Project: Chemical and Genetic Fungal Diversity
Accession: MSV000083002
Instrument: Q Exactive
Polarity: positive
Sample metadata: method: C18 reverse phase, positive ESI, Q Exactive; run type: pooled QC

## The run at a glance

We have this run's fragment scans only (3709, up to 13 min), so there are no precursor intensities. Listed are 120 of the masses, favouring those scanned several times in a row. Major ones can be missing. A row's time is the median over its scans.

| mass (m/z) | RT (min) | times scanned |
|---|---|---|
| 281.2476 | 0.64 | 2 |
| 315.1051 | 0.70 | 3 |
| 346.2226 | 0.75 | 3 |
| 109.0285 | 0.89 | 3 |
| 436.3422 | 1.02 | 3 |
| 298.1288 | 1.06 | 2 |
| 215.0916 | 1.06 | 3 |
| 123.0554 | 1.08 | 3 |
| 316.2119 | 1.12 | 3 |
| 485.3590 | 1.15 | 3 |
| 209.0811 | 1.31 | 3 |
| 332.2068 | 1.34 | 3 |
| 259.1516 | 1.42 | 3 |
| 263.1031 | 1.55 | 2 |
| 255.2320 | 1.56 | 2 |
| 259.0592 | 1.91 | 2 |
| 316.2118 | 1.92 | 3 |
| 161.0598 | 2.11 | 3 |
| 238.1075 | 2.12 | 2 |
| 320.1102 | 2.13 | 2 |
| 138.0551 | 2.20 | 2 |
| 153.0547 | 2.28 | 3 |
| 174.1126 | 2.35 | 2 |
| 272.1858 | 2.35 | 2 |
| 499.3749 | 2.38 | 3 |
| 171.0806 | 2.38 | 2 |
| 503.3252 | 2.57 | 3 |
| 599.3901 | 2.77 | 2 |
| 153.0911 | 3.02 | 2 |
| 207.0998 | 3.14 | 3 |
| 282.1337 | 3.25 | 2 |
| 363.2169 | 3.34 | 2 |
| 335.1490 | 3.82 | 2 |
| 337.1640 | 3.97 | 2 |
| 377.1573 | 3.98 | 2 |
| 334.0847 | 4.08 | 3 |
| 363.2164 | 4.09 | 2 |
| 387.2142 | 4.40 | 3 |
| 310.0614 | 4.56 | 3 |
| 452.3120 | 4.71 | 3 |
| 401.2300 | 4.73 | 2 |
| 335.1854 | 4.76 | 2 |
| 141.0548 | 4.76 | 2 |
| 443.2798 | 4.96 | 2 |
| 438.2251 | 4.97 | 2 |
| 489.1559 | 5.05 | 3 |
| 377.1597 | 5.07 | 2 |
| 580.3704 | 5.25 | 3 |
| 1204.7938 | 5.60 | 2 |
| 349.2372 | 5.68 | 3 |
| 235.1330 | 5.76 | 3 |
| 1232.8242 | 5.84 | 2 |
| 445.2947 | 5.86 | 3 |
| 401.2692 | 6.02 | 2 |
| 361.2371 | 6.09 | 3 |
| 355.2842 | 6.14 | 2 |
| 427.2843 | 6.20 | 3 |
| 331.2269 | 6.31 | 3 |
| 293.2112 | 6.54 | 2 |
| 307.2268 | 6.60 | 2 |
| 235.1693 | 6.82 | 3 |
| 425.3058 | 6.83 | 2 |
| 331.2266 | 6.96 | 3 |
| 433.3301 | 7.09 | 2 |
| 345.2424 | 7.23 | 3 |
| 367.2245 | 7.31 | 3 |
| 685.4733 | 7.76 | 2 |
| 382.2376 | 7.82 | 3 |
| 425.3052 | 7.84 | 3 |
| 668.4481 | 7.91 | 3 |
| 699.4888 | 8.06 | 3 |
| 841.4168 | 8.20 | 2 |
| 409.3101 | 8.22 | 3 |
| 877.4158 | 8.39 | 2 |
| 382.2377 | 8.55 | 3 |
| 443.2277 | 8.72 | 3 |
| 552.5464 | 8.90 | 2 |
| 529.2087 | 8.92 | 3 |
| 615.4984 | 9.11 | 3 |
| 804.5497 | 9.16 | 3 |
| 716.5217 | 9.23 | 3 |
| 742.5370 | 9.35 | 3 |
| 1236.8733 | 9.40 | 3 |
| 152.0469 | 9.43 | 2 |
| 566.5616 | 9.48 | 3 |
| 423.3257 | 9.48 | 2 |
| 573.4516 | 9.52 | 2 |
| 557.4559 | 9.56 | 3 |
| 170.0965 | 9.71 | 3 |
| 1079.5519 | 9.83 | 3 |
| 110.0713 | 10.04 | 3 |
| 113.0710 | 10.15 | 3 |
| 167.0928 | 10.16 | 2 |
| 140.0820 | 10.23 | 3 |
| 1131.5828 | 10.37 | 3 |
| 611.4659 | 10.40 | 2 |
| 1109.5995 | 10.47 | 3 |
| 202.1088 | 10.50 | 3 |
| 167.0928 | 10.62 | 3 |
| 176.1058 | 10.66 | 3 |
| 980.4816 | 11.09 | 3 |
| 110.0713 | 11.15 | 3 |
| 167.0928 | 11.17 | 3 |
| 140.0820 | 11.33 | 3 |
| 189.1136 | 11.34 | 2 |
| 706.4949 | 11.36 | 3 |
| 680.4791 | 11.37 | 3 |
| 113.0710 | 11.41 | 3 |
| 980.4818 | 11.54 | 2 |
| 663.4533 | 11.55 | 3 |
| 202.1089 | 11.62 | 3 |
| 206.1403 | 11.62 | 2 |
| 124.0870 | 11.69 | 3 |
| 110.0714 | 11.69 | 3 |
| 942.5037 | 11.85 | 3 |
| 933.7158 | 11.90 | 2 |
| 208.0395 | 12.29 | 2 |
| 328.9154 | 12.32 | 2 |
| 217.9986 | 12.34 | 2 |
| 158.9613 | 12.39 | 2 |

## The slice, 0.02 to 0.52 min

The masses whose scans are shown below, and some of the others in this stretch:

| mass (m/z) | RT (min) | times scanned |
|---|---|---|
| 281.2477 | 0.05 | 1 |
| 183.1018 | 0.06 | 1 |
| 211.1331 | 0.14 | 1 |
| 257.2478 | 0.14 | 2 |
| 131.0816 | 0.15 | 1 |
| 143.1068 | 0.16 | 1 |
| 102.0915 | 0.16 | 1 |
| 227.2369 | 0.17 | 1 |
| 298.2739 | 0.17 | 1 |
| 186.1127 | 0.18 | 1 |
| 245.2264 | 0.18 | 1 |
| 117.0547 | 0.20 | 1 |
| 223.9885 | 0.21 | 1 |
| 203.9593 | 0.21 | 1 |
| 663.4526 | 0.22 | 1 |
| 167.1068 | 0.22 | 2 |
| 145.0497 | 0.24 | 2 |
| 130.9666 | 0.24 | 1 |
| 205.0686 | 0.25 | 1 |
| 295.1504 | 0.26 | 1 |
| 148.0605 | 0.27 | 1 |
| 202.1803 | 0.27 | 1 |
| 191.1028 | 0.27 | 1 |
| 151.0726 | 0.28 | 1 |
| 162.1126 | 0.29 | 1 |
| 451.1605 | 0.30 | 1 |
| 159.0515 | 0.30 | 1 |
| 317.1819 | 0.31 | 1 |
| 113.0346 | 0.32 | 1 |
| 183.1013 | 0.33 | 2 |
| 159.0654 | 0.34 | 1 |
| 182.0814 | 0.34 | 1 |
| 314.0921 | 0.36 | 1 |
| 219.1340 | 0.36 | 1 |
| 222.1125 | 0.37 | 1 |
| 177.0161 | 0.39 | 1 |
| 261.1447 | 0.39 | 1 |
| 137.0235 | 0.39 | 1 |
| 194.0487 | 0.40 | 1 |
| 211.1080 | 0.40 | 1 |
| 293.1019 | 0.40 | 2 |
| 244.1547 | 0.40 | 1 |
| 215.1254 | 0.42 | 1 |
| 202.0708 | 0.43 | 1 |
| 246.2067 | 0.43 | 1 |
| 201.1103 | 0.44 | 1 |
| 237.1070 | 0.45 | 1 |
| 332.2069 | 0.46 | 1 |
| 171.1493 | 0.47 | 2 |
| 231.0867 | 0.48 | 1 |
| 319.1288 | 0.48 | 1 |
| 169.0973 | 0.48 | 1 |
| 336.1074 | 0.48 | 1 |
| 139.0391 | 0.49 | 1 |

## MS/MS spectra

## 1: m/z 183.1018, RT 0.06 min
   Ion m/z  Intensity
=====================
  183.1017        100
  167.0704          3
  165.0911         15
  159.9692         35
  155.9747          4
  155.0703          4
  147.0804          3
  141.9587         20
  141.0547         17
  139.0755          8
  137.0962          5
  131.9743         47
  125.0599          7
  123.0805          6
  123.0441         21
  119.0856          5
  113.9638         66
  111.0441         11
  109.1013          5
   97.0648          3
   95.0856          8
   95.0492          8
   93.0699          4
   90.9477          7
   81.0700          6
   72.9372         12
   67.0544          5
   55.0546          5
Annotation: Ion C10H15O3+, likely [M+H]+ of C10H14O3; structure open. Much of the strong signal is not assigned to this ion.

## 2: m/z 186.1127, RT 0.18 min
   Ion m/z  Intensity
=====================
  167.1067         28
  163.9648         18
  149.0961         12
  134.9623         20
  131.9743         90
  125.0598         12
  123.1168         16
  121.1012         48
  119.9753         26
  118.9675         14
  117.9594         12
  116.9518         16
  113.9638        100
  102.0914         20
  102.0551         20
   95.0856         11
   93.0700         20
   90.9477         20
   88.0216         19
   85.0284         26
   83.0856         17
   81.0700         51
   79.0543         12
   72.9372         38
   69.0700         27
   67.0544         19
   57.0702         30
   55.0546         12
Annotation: Composition C9H16NO3+; not identified further. This scan alone may not settle the call. Much of the strong signal is not assigned to this ion.

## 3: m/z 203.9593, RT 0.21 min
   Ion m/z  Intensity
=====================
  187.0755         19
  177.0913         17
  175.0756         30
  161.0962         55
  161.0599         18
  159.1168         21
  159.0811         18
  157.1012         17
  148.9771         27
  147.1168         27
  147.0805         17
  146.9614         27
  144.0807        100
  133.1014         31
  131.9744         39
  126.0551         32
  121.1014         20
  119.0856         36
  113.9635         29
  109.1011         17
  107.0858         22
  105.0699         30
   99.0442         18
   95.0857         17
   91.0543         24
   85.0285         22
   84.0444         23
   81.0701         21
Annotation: Unassigned.

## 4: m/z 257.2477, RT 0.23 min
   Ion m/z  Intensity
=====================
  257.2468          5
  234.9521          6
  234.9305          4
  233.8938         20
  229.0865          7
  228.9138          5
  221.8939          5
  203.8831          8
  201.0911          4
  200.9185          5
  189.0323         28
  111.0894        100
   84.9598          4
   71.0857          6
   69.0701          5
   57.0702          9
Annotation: Ion C16H33O2+, likely [M+H]+ of C16H32O2; structure open. Much of the strong signal is not assigned to this ion.

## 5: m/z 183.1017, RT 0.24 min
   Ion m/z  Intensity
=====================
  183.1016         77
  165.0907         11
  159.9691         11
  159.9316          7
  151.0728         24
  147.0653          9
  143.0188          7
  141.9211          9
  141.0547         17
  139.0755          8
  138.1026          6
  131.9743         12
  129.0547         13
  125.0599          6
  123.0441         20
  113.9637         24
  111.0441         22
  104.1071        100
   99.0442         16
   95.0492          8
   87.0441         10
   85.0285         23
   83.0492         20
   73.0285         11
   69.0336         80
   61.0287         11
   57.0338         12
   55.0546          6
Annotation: Composition C10H15O3+; not identified further. Estimated probability 0.98.
Peaks:
  55.0546 C4H7+
  57.0338 C3H5O+
  61.0287 C2H5O2+
  69.0336 C4H5O+
  73.0285 C3H5O2+
  83.0492 C5H7O+
  85.0285 C4H5O2+ (loss of C6H10O)
  87.0441 C4H7O2+ (loss of C6H8O)
  95.0492 C6H7O+ (loss of C4H8O2)
  99.0442 C5H7O2+ (loss of C5H8O)
  111.0441 C6H7O2+ (loss of C4H8O)
  123.0441 C7H7O2+ (loss of C3H8O)
  125.0599 C7H9O2+ (loss of C3H6O)
  129.0547 C6H9O3+ (loss of C4H6)
  139.0755 C8H11O2+ (loss of C2H4O)
  141.0547 C7H9O3+ (loss of C3H6)
  165.0907 C10H13O2+ (loss of H2O)
  183.1016 C10H15O3+ (precursor)

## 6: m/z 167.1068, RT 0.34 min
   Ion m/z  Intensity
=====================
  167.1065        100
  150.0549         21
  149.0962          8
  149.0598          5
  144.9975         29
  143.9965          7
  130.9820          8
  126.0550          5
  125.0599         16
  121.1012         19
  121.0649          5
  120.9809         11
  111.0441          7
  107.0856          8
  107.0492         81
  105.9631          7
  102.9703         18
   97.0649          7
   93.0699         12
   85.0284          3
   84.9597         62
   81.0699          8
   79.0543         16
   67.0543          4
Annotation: Ion C10H15O2+, likely [M+H]+ of C10H14O2; structure open. Estimated probability 0.77.
Peaks:
  67.0543 C5H7+
  79.0543 C6H7+ (loss of C4H8O2)
  81.0699 C6H9+ (loss of C4H6O2)
  85.0284 C4H5O2+ (loss of C6H10)
  93.0699 C7H9+ (loss of C3H6O2)
  97.0649 C6H9O+ (loss of C4H6O)
  107.0492 C7H7O+ (loss of C3H8O)
  107.0856 C8H11+ (loss of C2H4O2)
  111.0441 C6H7O2+ (loss of C4H8)
  121.0649 C8H9O+ (loss of C2H6O)
  121.1012 C9H13+ (loss of CH2O2)
  125.0599 C7H9O2+ (loss of C3H6)
  149.0962 C10H13O+ (loss of H2O)
  167.1065 C10H15O2+ (precursor)

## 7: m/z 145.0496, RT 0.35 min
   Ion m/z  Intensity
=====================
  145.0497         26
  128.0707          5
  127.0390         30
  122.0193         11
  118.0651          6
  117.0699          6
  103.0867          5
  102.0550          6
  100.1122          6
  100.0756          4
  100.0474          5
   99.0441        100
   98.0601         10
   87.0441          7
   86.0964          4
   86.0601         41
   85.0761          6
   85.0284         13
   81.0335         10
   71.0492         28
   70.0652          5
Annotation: Composition C6H9O4+; not identified further. This scan alone may not settle the call. Estimated probability 0.97.
Peaks:
  71.0492 C4H7O+ (loss of C2H2O3)
  81.0335 C5H5O+ (loss of CH2O2 + H2O)
  85.0284 C4H5O2+ (loss of C2H4O2)
  87.0441 C4H7O2+ (loss of C2H2O2)
  99.0441 C5H7O2+ (loss of CH2O2)
  127.0390 C6H7O3+ (loss of H2O)
  145.0497 C6H9O4+ (precursor)

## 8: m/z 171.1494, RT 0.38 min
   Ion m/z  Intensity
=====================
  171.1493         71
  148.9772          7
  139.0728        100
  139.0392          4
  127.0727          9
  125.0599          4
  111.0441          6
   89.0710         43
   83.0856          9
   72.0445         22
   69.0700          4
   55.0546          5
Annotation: Composition C9H19N2O+; not identified further. This scan alone may not settle the call.

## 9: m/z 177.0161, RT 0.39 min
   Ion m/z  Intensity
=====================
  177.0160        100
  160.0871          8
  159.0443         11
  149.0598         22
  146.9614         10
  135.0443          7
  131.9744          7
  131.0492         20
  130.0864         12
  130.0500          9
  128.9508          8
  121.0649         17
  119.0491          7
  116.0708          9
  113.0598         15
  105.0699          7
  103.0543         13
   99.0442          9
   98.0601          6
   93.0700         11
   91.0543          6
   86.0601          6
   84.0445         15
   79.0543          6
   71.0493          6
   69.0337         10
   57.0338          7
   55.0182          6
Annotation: Composition C7H6NaO4+; not identified further. Another ion of the same compound would help confirm this.

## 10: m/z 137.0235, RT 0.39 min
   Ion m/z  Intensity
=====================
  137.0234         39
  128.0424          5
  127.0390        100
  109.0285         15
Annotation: Composition C7H5O3+; not identified further. Much of the strong signal is not assigned to this ion.

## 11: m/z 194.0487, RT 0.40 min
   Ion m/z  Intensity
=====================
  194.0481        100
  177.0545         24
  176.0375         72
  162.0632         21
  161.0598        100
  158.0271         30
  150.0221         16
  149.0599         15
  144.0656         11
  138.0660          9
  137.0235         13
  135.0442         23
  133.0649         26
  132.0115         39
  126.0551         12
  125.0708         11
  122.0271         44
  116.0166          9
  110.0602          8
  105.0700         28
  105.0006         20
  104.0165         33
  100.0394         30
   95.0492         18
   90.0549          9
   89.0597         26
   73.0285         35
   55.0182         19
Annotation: Losses from the precursor: H2O to 176.0375, 2 H2O to 158.0271. By mass alone: 144.0656 C6H10NO3+, 105.0700 C8H9+, 100.0394 C4H6NO2+, 90.0549 C3H8NO2+, 89.0597 C4H9O2+, 73.0285 C3H5O2+, 55.0182 C3H3O+.

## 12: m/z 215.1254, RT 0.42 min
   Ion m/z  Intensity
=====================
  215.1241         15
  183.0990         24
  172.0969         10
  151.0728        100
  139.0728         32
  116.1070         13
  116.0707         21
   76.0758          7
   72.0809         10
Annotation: [M+H]+ of C7H14N6O2; best candidate, uncertain: 2-N,4-N-bis(methoxymethyl)-1,3,5-triazine-2,4,6-triamine, COCNc1nc(N)nc(NCOC)n1. Estimated probability 0.67. Class: Triazines.
Structure candidates for C7H14N6O2 [M+H]+, most likely first:
  2-N,4-N-bis(methoxymethyl)-1,3,5-triazine-2,4,6-triamine, COCNc1nc(N)nc(NCOC)n1 (0.67)
  2-N,2-N-bis(methoxymethyl)-1,3,5-triazine-2,4,6-triamine, COCN(COC)c1nc(N)nc(N)n1 (0.10)
  something else (0.23)
Peaks:
  72.0809 C4H10N+
  76.0758 C3H10NO+
  183.0990 C6H11N6O+ (loss of CH4O)
  215.1241 C7H15N6O2+ (precursor)

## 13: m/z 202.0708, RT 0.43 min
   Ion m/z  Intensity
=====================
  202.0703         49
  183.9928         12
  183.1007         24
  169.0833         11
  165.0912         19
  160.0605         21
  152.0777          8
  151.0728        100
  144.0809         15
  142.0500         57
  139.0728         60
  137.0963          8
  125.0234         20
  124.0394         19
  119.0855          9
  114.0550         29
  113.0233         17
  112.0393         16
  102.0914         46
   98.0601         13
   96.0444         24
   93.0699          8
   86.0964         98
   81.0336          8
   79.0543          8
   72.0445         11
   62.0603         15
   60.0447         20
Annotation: Tentative composition C8H12NO5+. Estimated probability 0.79.
Structure candidates for C8H13NO6 [M+H-H2O]+, most likely first:
  CC(=O)NC1C(=O)OC(CO)C(O)C1O (0.18)
  something else (0.82)
Peaks:
  60.0447 C2H6NO+
  62.0603 C2H8NO+
  72.0445 C3H6NO+
  79.0543 C6H7+
  81.0336 C5H5O+
  86.0964 C5H12N+
  93.0699 C7H9+
  96.0444 C5H6NO+
  98.0601 C5H8NO+
  102.0914 C5H12NO+ (loss of C3O4)
  112.0393 C5H6NO2+ (loss of C3H6O3)
  113.0233 C5H5O3+ (loss of C3H7NO2)
  114.0550 C5H8NO2+ (loss of C3H4O3)
  124.0394 C6H6NO2+ (loss of C2H6O3)
  125.0234 C6H5O3+ (loss of C2H7NO2)
  142.0500 C6H8NO3+ (loss of C2H4O2)
  160.0605 C6H10NO4+ (loss of C2H2O)
  202.0703 C8H12NO5+ (precursor)

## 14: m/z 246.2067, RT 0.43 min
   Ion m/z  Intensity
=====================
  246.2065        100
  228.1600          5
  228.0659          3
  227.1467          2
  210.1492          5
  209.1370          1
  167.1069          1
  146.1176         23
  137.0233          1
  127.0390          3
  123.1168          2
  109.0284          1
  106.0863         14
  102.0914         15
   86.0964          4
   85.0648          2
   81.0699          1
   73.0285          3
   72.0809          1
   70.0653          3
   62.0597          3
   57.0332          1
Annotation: Tentative composition C13H28NO3+. Estimated probability 0.81.
Structure candidates for C13H27NO3 [M+H]+, most likely first:
  CC1(C)CC(O)CC(C)(C)N1CCOCCO (in silico) (0.07)
  CC(C)(O)CON1C(C)(C)CC(O)CC1(C)C (0.04)
  something else (0.89)
Peaks:
  57.0332 C3H5O+
  62.0597 C2H8NO+
  70.0653 C4H8N+
  72.0809 C4H10N+
  73.0285 C3H5O2+
  81.0699 C6H9+
  85.0648 C5H9O+
  86.0964 C5H12N+
  102.0914 C5H12NO+
  106.0863 C4H12NO2+
  123.1168 C9H15+
  146.1176 C7H16NO2+
  246.2065 C13H28NO3+ (precursor)

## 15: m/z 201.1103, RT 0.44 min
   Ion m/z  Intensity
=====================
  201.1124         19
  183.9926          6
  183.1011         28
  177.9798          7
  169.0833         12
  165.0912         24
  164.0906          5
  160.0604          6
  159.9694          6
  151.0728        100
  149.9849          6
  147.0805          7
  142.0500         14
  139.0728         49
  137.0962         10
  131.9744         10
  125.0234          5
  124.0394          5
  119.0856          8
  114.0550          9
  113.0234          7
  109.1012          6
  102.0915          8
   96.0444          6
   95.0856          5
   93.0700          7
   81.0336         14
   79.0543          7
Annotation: Tentative composition C6H13N6O2+. This scan alone may not settle the call. Estimated probability 0.64.
Structure candidates for C6H12N6O2 [M+H]+, most likely first:
  COCNc1nc(N)nc(NCO)n1 (0.13)
  something else (0.87)

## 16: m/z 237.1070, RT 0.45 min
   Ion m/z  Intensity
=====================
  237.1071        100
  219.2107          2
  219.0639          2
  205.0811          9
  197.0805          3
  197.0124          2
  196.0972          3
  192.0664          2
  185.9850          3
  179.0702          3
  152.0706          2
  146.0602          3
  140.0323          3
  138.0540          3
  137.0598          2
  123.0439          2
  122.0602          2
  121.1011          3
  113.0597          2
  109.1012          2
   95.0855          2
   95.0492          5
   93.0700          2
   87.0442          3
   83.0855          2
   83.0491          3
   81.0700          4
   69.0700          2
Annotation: Comes out with scan 12, and together they fit one molecule, C7H14N6O2, as [M+H]+ there and [M+Na]+ here. From this scan alone: Losses from the precursor: CH4O to 205.0811. By mass alone: 122.0602 C7H8NO+, 121.1011 C9H13+, 109.1012 C8H13+, 95.0855 C7H11+, 95.0492 C6H7O+, 93.0700 C7H9+, 87.0442 C4H7O2+, 83.0855 C6H11+, 83.0491 C5H7O+, 81.0700 C6H9+, 69.0700 C5H9+.

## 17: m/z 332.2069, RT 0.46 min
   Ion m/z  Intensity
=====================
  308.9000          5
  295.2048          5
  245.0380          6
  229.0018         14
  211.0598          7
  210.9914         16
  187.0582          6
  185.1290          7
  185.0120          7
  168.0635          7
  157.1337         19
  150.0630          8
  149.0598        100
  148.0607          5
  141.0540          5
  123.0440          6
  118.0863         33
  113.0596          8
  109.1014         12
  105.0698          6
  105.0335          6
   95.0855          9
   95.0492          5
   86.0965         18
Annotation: Tentative composition C16H30NO6+. This scan alone may not settle the call. Estimated probability 0.80.
Peaks:
  86.0965 C5H12N+
  95.0492 C6H7O+
  95.0855 C7H11+
  105.0335 C7H5O+
  105.0698 C8H9+
  109.1014 C8H13+
  113.0596 C6H9O2+
  118.0863 C5H12NO2+
  123.0440 C7H7O2+
  141.0540 C7H9O3+
  148.0607 C5H10NO4+
  149.0598 C9H9O2+

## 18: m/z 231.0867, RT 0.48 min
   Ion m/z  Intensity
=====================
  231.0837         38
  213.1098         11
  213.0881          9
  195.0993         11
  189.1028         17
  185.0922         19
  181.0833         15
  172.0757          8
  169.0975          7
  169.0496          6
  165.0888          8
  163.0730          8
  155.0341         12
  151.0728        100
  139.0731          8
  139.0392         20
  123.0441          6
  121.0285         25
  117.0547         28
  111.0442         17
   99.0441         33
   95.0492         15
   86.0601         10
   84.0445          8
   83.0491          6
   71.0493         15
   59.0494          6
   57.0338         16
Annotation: Tentative composition C10H15O6+.

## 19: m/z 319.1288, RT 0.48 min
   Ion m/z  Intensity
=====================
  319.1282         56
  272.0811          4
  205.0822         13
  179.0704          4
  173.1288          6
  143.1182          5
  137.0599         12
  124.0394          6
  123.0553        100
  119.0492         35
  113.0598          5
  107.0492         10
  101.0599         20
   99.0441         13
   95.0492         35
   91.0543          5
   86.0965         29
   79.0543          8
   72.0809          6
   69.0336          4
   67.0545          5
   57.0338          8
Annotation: Tentative composition C16H19N2O5+. Another ion of the same compound would help confirm this. Estimated probability 0.61.
Peaks:
  57.0338 C3H5O+
  67.0545 C5H7+
  69.0336 C4H5O+
  72.0809 C4H10N+
  79.0543 C6H7+
  86.0965 C5H12N+
  91.0543 C7H7+
  95.0492 C6H7O+
  99.0441 C5H7O2+
  101.0599 C5H9O2+
  107.0492 C7H7O+
  113.0598 C6H9O2+
  119.0492 C8H7O+
  123.0553 C6H7N2O+
  124.0394 C6H6NO2+
  137.0599 C8H9O2+
  179.0704 C10H11O3+
  205.0822 C7H13N2O5+
  319.1282 C16H19N2O5+ (precursor)

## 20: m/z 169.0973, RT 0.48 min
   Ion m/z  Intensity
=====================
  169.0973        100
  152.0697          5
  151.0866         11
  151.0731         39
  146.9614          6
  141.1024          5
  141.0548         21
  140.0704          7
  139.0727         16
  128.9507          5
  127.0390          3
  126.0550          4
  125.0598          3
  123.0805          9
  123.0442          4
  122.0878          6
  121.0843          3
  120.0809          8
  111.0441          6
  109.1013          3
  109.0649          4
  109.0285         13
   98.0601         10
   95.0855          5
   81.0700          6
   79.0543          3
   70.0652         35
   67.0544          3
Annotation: Tentative composition C8H13N2O2+.

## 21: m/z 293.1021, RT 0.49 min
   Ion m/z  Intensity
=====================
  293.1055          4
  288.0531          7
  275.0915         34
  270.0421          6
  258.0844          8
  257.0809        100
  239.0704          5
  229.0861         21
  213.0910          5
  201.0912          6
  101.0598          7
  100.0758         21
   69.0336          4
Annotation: Likely Altenuene, COc1cc(O)c2c(c1)C1=CC(O)C(O)CC1(C)OC2=O (C15H16O6, [M+H]+). Estimated probability 0.90.
Structure candidates for C15H16O6 [M+H]+, most likely first:
  Altenuene, COc1cc(O)c2c(c1)C1=CC(O)C(O)CC1(C)OC2=O (0.90)
  something else (0.10)
Peaks:
  69.0336 C4H5O+
  101.0598 C5H9O2+
  201.0912 C13H13O2+ (loss of C2H4O4)
  213.0910 C14H13O2+ (loss of CH4O4)
  229.0861 C14H13O3+ (loss of CH2O2 + H2O)
  239.0704 C15H11O3+ (loss of 3 H2O)
  257.0809 C15H13O4+ (loss of 2 H2O)
  275.0915 C15H15O5+ (loss of H2O)
  293.1055 C15H17O6+ (precursor)

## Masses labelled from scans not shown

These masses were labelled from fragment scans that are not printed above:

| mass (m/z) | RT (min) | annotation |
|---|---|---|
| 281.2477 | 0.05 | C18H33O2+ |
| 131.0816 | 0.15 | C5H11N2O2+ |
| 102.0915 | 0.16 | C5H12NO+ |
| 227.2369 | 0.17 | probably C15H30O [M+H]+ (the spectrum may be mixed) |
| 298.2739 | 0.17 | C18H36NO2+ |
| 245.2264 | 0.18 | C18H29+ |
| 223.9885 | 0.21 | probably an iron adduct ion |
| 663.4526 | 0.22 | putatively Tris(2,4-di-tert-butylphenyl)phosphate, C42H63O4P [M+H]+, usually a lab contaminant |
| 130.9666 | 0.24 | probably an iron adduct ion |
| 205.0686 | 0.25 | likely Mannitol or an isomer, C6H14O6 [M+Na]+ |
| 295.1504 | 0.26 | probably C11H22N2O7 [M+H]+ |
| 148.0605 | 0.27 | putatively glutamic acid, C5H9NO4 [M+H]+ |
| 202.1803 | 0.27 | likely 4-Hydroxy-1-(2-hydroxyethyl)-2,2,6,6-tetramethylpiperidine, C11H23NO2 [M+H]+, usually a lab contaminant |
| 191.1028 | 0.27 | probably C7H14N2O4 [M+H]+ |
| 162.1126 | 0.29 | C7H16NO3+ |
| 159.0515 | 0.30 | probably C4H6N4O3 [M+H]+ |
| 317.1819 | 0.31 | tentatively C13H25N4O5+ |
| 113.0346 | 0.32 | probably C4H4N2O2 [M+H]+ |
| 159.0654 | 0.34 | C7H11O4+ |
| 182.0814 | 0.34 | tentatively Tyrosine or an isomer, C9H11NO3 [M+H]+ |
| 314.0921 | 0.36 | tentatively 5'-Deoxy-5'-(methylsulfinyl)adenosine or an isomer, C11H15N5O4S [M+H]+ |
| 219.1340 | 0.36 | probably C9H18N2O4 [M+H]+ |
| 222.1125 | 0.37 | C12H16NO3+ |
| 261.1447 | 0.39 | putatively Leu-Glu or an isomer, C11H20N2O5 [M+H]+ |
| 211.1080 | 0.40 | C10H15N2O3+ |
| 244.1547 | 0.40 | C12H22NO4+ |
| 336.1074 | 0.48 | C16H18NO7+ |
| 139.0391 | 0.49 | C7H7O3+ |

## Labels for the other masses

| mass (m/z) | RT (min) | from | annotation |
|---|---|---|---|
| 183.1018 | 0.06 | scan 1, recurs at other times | probably C10H14O3 [M+H]+ (the spectrum may be mixed) (perhaps background, or a peak's tail) |
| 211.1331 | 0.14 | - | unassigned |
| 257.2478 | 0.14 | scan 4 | probably C16H32O2 [M+H]+ (the spectrum may be mixed) |
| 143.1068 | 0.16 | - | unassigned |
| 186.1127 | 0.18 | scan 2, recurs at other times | probably C9H16NO3+ (the spectrum may be mixed) (perhaps background, or a peak's tail) |
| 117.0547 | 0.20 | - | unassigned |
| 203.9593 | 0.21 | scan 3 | unassigned |
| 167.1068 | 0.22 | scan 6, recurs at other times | probably C10H14O2 [M+H]+ (perhaps background, or a peak's tail) |
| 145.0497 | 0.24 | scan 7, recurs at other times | probably C6H9O4+ (perhaps background, or a peak's tail) |
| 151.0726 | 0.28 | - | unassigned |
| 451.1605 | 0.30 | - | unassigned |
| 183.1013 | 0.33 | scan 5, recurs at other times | C10H15O3+ (perhaps background, or a peak's tail) |
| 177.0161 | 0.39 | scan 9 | probably C7H6NaO4+ |
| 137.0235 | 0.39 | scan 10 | probably C7H5O3+ (the spectrum may be mixed) |
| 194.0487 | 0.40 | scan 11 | unassigned |
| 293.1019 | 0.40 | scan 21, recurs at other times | likely Altenuene, C15H16O6 [M+H]+ (perhaps background, or a peak's tail) |
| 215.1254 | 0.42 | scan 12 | tentatively 2-N,4-N-bis(methoxymethyl)-1,3,5-triazine-2,4,6-triamine, C7H14N6O2 [M+H]+, usually a lab contaminant |
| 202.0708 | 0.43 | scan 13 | tentatively C8H12NO5+ |
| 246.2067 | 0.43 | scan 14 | tentatively C13H28NO3+ |
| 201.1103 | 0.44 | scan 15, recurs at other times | tentatively C6H13N6O2+ (perhaps background, or a peak's tail) |
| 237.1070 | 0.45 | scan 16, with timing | probably [M+Na]+ of the molecule that gives 215.1254 (C7H14N6O2), usually a lab contaminant |
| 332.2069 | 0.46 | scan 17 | tentatively C16H30NO6+ |
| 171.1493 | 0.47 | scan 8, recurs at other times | probably C9H19N2O+ (perhaps background, or a peak's tail) |
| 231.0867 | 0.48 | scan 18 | tentatively C10H15O6+ |
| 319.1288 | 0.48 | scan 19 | tentatively C16H19N2O5+ |
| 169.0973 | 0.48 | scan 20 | tentatively C8H13N2O2+ |

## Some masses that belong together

- At 0.42 min, 2 masses probably come from one molecule, tentatively 2-N,4-N-bis(methoxymethyl)-1,3,5-triazine-2,4,6-triamine (C7H14N6O2), usually a lab contaminant: 215.1254 [M+H]+ and 237.1070 [M+Na]+.